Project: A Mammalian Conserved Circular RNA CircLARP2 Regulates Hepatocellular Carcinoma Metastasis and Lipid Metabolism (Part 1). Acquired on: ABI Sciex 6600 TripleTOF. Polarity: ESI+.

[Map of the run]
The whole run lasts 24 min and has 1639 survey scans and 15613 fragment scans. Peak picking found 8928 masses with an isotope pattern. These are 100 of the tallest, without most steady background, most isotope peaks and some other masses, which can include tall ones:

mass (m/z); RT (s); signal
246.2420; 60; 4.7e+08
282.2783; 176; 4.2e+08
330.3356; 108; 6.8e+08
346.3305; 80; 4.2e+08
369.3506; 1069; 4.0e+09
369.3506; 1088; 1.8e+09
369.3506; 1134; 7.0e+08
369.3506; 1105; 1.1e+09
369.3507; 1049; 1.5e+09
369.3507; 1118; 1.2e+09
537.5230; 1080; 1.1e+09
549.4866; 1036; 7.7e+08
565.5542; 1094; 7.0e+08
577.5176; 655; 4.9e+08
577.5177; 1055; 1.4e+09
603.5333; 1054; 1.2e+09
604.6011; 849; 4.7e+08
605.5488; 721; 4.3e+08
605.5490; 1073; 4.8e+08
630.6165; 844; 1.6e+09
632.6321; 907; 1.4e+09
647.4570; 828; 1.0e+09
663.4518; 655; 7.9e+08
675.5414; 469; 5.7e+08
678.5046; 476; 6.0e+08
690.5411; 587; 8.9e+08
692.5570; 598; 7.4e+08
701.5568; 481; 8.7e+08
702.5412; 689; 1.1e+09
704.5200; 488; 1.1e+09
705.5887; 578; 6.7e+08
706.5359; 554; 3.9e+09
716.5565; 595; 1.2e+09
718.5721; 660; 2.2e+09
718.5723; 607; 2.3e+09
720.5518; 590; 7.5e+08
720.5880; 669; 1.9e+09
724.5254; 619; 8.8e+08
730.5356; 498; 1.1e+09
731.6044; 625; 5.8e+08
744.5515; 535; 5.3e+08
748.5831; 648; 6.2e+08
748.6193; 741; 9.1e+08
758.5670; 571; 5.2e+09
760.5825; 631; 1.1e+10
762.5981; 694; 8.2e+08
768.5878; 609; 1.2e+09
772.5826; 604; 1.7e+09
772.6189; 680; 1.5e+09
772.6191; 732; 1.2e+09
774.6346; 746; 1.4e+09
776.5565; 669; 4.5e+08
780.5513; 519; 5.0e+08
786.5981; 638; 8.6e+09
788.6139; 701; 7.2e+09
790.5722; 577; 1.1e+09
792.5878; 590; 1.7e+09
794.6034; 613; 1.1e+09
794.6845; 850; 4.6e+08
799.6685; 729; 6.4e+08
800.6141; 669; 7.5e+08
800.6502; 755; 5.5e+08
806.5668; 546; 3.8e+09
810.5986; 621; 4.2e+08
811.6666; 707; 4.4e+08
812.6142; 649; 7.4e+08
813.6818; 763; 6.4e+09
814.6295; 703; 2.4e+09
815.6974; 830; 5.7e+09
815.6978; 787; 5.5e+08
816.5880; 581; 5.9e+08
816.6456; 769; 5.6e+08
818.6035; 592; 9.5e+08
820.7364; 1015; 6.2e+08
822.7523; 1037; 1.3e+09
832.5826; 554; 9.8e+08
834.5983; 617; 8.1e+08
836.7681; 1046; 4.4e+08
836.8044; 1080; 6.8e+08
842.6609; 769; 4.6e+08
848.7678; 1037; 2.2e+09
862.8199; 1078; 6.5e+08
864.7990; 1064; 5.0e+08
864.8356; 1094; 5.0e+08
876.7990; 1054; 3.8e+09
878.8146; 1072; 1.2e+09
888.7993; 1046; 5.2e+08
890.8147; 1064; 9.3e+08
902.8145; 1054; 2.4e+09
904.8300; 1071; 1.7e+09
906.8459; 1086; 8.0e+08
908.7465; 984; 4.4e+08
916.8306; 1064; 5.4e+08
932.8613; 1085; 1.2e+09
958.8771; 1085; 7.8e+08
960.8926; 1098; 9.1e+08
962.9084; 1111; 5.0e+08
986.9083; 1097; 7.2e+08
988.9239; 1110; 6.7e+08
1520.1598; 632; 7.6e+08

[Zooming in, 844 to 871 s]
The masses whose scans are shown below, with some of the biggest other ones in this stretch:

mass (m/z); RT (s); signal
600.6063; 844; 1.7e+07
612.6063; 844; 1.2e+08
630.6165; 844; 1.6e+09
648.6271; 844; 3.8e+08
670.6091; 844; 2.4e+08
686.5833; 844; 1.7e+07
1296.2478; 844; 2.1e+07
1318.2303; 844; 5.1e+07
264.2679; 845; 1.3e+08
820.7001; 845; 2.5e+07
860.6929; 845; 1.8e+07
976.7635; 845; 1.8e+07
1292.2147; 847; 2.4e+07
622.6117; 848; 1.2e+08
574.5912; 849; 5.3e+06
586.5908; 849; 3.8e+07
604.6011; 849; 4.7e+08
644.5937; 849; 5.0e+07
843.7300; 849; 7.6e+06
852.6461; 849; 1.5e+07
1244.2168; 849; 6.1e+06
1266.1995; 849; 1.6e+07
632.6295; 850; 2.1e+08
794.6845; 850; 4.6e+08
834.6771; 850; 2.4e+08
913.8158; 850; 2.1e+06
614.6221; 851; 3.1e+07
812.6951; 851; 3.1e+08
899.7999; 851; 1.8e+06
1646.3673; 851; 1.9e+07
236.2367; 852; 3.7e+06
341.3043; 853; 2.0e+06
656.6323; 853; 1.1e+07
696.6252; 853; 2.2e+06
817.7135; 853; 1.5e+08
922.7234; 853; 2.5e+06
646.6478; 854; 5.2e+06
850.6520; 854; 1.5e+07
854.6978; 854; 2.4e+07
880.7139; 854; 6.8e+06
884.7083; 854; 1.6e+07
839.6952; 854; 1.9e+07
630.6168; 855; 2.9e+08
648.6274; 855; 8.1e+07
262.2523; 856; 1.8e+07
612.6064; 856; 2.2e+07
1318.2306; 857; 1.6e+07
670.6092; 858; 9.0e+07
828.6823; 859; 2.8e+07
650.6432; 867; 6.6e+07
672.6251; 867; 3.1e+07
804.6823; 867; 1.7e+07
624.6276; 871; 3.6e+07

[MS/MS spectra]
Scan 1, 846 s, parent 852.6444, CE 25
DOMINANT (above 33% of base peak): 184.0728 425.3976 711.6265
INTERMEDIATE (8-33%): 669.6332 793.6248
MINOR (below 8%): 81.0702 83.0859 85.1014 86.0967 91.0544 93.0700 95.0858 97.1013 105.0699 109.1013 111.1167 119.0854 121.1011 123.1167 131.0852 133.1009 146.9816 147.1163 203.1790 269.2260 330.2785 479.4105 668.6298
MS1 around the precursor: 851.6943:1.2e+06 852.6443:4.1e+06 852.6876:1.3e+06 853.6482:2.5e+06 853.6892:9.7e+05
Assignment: Composition C49H91NO8P+; not identified further.

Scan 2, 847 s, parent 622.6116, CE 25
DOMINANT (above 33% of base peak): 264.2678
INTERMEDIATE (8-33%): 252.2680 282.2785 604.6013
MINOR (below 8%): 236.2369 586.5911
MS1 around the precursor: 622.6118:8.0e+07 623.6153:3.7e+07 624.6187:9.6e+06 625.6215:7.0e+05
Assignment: Fragments are those of a ceramide. Mass fits Cer 18:1;O2/22:0, C40H79NO3, as [M+H]+. Double-bond positions are not determined.
Peaks: 604.6013 C40H78NO2+ (loss of H2O); 282.2785 C18H36NO+; 264.2678 C18H34N+; 252.2680 C17H34N+

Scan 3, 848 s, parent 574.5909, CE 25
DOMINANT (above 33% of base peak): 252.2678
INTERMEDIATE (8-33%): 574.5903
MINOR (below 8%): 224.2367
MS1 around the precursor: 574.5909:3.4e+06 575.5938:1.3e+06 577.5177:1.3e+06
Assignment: Tentatively the lipid Cer 39:0;O2 (C39H79NO3, [M+H-2H2O]+). This ion alone may not settle the call. Estimated probability 0.51.
Peaks: 574.5903 C39H76NO+ precursor; 252.2678 C17H34N+; 224.2367 C15H30N+

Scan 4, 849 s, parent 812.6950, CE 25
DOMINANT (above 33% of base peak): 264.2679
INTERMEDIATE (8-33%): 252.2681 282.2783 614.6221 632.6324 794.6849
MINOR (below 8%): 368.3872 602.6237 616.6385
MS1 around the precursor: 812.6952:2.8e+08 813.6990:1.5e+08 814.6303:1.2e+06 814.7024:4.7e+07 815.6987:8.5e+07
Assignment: The fragments point to hexosylceramide: HexCer 18:1;O2/24:0, C48H93NO8, [M+H]+.
Peaks: 794.6849 C48H92NO7+ (loss of H2O); 632.6324 C42H82NO2+; 614.6221 C42H80NO+; 282.2783 C18H36NO+; 264.2679 C18H34N+; 252.2681 C17H34N+

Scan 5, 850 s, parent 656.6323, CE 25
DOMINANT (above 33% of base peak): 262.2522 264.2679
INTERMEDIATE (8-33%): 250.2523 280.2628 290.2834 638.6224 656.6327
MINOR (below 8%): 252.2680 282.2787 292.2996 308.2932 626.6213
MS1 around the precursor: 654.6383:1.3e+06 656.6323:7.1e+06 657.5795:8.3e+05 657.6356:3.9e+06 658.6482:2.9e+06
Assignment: Composition C44H82NO2+; not identified further. Estimated probability 0.98.
Peaks: 656.6327 C44H82NO2+ precursor; 638.6224 C44H80NO+ (loss of H2O); 290.2834 C20H36N+; 282.2787 C18H36NO+; 280.2628 C18H34NO+; 264.2679 C18H34N+; 262.2522 C18H32N+; 252.2680 C17H34N+; 250.2523 C17H32N+

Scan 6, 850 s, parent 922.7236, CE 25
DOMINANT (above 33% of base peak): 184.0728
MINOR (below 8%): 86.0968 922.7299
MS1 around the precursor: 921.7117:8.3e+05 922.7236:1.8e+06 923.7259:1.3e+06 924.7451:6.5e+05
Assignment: [M+H]+ of PC 46:4, C54H100NO8P. Estimated probability 1.00.
Peaks: 922.7299 C54H101NO8P+ precursor; 184.0728 C5H15NO4P+

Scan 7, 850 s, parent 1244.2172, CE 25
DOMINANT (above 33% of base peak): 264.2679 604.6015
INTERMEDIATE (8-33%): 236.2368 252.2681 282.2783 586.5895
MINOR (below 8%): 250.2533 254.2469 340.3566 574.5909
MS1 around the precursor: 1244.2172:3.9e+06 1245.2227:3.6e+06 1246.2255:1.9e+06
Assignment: Comes out with scan 2, and the two masses fit one molecule, C40H79NO3, as [M+H]+ there and [2M+H]+ here. So this ion is probably C80H159N2O6+.
Peaks: 264.2679 C18H34N+; 252.2681 C17H34N+; 236.2368 C16H30N+

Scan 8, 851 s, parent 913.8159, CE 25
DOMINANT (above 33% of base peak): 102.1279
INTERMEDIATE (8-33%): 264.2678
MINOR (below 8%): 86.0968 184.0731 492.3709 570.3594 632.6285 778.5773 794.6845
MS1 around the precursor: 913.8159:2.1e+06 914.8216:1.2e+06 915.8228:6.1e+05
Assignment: Ion C54H109N2O8+, likely [M+NH4]+ of C54H105NO8; structure open. Estimated probability 0.76.
Peaks: 264.2678 C18H34N+; 102.1279 C6H16N+

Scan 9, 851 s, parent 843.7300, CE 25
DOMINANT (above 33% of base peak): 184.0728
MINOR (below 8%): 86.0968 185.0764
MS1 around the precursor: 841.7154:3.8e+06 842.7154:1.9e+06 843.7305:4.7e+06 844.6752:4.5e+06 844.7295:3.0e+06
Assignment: Composition C49H100N2O6P+; not identified further. Estimated probability 0.99.
Peaks: 184.0728 C5H15NO4P+

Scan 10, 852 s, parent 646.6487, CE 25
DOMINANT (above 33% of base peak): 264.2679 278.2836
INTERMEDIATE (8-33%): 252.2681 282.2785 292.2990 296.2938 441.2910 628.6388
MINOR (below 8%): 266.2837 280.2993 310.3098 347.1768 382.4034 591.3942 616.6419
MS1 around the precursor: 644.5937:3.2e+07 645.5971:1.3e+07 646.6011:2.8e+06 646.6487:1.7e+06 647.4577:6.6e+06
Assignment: Ion C43H84NO2+, likely [M+H-H2O]+ of C43H85NO3; structure open. Estimated probability 0.98. Likely class: Sphingolipids.
Peaks: 628.6388 C43H82NO+ (loss of H2O); 292.2990 C20H38N+; 282.2785 C18H36NO+; 278.2836 C19H36N+; 266.2837 C18H36N+; 264.2679 C18H34N+; 252.2681 C17H34N+

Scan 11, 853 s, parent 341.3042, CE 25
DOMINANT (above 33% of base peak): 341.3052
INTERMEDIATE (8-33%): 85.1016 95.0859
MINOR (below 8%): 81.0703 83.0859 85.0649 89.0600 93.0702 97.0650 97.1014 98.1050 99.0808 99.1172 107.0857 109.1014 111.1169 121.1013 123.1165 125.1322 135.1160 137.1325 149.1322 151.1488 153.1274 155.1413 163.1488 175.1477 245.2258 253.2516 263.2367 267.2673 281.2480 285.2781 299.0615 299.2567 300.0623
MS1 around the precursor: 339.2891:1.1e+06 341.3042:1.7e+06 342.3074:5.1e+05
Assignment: Likely the lipid MG 18:0 (C21H42O4, [M+H-H2O]+). Estimated probability 0.80.
Peaks: 341.3052 C21H41O3+ precursor; 285.2781 C18H37O2+ (loss of C3H4O); 281.2480 C18H33O2+ (loss of C3H8O); 263.2367 C18H31O+; 245.2258 C18H29+; 175.1477 C13H19+; 163.1488 C12H19+; 153.1274 C10H17O+; 151.1488 C11H19+; 149.1322 C11H17+; 137.1325 C10H17+; 135.1160 C10H15+; 125.1322 C9H17+; 123.1165 C9H15+; 121.1013 C9H13+; 111.1169 C8H15+; 109.1014 C8H13+; 107.0857 C8H11+; 99.1172 C7H15+; 99.0808 C6H11O+; 97.1014 C7H13+; 97.0650 C6H9O+; 95.0859 C7H11+; 93.0702 C7H9+; 85.1016 C6H13+; 85.0649 C5H9O+; 83.0859 C6H11+; 81.0703 C6H9+

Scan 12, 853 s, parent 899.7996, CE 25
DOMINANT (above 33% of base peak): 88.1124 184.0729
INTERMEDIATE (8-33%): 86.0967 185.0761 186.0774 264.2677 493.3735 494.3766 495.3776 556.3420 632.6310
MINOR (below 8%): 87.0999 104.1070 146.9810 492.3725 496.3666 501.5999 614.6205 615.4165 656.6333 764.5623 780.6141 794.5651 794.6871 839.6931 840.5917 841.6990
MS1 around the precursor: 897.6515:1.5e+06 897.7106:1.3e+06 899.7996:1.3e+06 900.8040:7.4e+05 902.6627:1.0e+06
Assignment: Fragments with one fitting formula: 88.1124 C5H14N+, 86.0967 C5H12N+.

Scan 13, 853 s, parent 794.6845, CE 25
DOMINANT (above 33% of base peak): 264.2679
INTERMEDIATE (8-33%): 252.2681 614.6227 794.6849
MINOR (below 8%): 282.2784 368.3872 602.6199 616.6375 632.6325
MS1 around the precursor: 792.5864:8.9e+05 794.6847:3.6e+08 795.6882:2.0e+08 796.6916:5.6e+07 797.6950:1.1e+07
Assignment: Elutes with scan 4, and together they fit one molecule, C48H93NO8, as [M+H]+ there and [M+H-H2O]+ here. So this ion is probably C48H92NO7+.
Peaks: 794.6849 C48H92NO7+ precursor; 632.6325 C42H82NO2+; 616.6375 C42H82NO+; 614.6227 C42H80NO+; 282.2784 C18H36NO+; 264.2679 C18H34N+; 252.2681 C17H34N+

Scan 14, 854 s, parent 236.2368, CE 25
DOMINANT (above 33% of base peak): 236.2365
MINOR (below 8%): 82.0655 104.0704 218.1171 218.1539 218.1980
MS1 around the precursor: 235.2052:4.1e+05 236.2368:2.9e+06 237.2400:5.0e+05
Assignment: Tentative composition C16H30N+.

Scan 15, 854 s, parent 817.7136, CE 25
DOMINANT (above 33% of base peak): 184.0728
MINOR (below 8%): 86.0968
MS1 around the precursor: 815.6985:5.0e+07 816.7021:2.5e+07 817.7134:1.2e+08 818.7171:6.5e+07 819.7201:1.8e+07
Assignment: Ion C47H98N2O6P+, likely [M+H]+ of C47H97N2O6P; structure open. Estimated probability 0.89. Likely class: Sphingolipids.
Peaks: 184.0728 C5H15NO4P+

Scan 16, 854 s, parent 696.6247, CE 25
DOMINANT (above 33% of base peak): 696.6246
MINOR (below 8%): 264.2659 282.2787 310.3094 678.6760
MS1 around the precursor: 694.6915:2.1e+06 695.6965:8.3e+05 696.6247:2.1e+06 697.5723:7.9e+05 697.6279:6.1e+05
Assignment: Composition C44H83NNaO3+; not identified further. This ion alone may not settle the call.

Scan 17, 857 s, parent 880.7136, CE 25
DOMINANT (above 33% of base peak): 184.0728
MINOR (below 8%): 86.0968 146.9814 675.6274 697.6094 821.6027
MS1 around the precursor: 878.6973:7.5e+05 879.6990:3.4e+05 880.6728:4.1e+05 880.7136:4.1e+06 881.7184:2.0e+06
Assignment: [M+H]+ of PC O-44:4, C52H98NO7P. Estimated probability 0.90.
Peaks: 184.0728 C5H15NO4P+; 86.0968 C5H12N+

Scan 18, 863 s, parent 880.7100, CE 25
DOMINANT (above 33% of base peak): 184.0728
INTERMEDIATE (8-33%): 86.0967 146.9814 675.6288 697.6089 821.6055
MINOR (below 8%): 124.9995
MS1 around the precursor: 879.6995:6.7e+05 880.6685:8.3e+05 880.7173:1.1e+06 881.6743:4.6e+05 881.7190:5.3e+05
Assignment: Likely the lipid PC O-44:4 (C52H98NO7P, [M+H]+). Estimated probability 0.85.
Peaks: 675.6288 C44H83O4+; 184.0728 C5H15NO4P+; 86.0967 C5H12N+

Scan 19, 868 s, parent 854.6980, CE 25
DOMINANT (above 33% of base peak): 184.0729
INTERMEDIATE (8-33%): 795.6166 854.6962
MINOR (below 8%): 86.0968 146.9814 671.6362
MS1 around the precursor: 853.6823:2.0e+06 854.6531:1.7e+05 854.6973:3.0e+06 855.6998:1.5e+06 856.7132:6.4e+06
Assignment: Ion C50H97NO7P+, likely [M+H]+ of C50H96NO7P; structure open. Estimated probability 0.83.
Peaks: 854.6962 C50H97NO7P+ precursor; 184.0729 C5H15NO4P+; 86.0968 C5H12N+

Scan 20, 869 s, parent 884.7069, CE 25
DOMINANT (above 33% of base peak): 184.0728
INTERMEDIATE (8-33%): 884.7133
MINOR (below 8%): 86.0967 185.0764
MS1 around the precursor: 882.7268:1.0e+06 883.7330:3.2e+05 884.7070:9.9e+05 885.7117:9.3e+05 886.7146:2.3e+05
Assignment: Tentative composition C51H99NO8P+. Estimated probability 0.88. Likely class: Glycerophospholipids.
Peaks: 884.7133 C51H99NO8P+ precursor; 184.0728 C5H15NO4P+

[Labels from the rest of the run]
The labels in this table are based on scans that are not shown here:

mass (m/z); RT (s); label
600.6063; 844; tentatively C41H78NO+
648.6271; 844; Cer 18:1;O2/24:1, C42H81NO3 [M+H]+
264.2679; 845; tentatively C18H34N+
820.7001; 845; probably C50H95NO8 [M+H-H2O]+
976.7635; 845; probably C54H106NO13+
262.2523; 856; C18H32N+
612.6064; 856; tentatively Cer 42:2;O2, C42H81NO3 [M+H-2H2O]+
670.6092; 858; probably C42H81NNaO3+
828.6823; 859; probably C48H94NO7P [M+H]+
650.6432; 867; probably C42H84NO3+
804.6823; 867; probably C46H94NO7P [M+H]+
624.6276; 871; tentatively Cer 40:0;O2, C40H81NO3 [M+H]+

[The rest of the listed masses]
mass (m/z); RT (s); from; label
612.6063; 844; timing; probably [M+H-2H2O]+ of the molecule that gives 648.6271 (Cer 18:1;O2/24:1)
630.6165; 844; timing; probably [M+H-H2O]+ of the molecule that gives 648.6271 (Cer 18:1;O2/24:1)
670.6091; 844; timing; probably [M+Na]+ of the molecule that gives 648.6271 (Cer 18:1;O2/24:1)
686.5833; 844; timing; probably [M+K]+ of the molecule that gives 648.6271 (Cer 18:1;O2/24:1)
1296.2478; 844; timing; probably [2M+H]+ of the molecule that gives 648.6271 (Cer 18:1;O2/24:1)
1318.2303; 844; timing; probably [2M+Na]+ of the molecule that gives 648.6271 (Cer 18:1;O2/24:1)
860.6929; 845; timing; probably [M+Na]+ of the molecule that gives 820.7001 (C50H95NO8)
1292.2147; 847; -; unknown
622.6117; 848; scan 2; Cer 18:1;O2/22:0, C40H79NO3 [M+H]+
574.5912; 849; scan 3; tentatively Cer 39:0;O2, C39H79NO3 [M+H-2H2O]+
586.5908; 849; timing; probably [M+H-2H2O]+ of the molecule that gives 622.6117 (Cer 18:1;O2/22:0)
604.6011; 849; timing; probably [M+H-H2O]+ of the molecule that gives 622.6117 (Cer 18:1;O2/22:0)
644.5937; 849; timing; probably [M+Na]+ of the molecule that gives 622.6117 (Cer 18:1;O2/22:0)
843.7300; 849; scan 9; C49H100N2O6P+
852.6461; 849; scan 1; probably C49H91NO8P+
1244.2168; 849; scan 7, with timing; probably [2M+H]+ of the molecule that gives 622.6117 (Cer 18:1;O2/22:0)
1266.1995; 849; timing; probably [2M+Na]+ of the molecule that gives 622.6117 (Cer 18:1;O2/22:0)
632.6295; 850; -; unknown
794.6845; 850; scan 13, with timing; probably [M+H-H2O]+ of the molecule that gives 812.6951 (HexCer 18:1;O2/24:0)
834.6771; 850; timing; probably [M+Na]+ of the molecule that gives 812.6951 (HexCer 18:1;O2/24:0)
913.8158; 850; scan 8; probably C54H105NO8 [M+NH4]+
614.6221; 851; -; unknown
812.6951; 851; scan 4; HexCer 18:1;O2/24:0, C48H93NO8 [M+H]+
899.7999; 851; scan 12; unknown
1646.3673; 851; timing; probably [2M+Na]+ of the molecule that gives 812.6951 (HexCer 18:1;O2/24:0)
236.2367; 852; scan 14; tentatively C16H30N+
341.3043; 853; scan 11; likely MG 18:0, C21H42O4 [M+H-H2O]+
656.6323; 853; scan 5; C44H82NO2+
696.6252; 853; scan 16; probably C44H83NNaO3+
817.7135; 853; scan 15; probably C47H97N2O6P [M+H]+
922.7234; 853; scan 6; PC 46:4, C54H100NO8P [M+H]+
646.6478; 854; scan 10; probably C43H85NO3 [M+H-H2O]+
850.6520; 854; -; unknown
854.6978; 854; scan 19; probably C50H96NO7P [M+H]+
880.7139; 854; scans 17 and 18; PC O-44:4, C52H98NO7P [M+H]+
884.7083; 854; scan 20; tentatively C51H99NO8P+
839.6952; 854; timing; probably [M+Na]+ of the molecule that gives 817.7135 (C47H97N2O6P)
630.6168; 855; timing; probably [M+H-H2O]+ of the molecule that gives 612.6064 (tentatively Cer 42:2;O2)
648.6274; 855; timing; probably [M+H]+ of the molecule that gives 612.6064 (tentatively Cer 42:2;O2)
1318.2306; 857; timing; probably [2M+Na]+ of the molecule that gives 612.6064 (tentatively Cer 42:2;O2)
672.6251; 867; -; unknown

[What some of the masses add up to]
- At 844 s, 7 masses probably come from one molecule, Cer 18:1;O2/24:1 (C42H81NO3): 648.6271 [M+H]+, 670.6091 [M+Na]+, 686.5833 [M+K]+, 630.6165 [M+H-H2O]+, 612.6063 [M+H-2H2O]+, 1296.2478 [2M+H]+ and 1318.2303 [2M+Na]+.
- At 845 s, 2 masses probably come from one molecule, C50H95NO8: 820.7001 [M+H-H2O]+ and 860.6929 [M+Na]+.
- At 848 s, 6 masses probably come from one molecule, Cer 18:1;O2/22:0 (C40H79NO3): 622.6117 [M+H]+, 644.5937 [M+Na]+, 604.6011 [M+H-H2O]+, 586.5908 [M+H-2H2O]+, 1244.2168 [2M+H]+ and 1266.1995 [2M+Na]+.
- At 851 s, 4 masses probably come from one molecule, HexCer 18:1;O2/24:0 (C48H93NO8): 812.6951 [M+H]+, 834.6771 [M+Na]+, 794.6845 [M+H-H2O]+ and 1646.3673 [2M+Na]+.
- At 853 s, 2 masses probably come from one molecule, C47H97N2O6P: 817.7135 [M+H]+ and 839.6952 [M+Na]+.
- At 856 s, 4 masses probably come from one molecule, tentatively Cer 42:2;O2 (C42H81NO3): 612.6064 [M+H-2H2O]+, 648.6274 [M+H]+, 630.6168 [M+H-H2O]+ and 1318.2306 [2M+Na]+.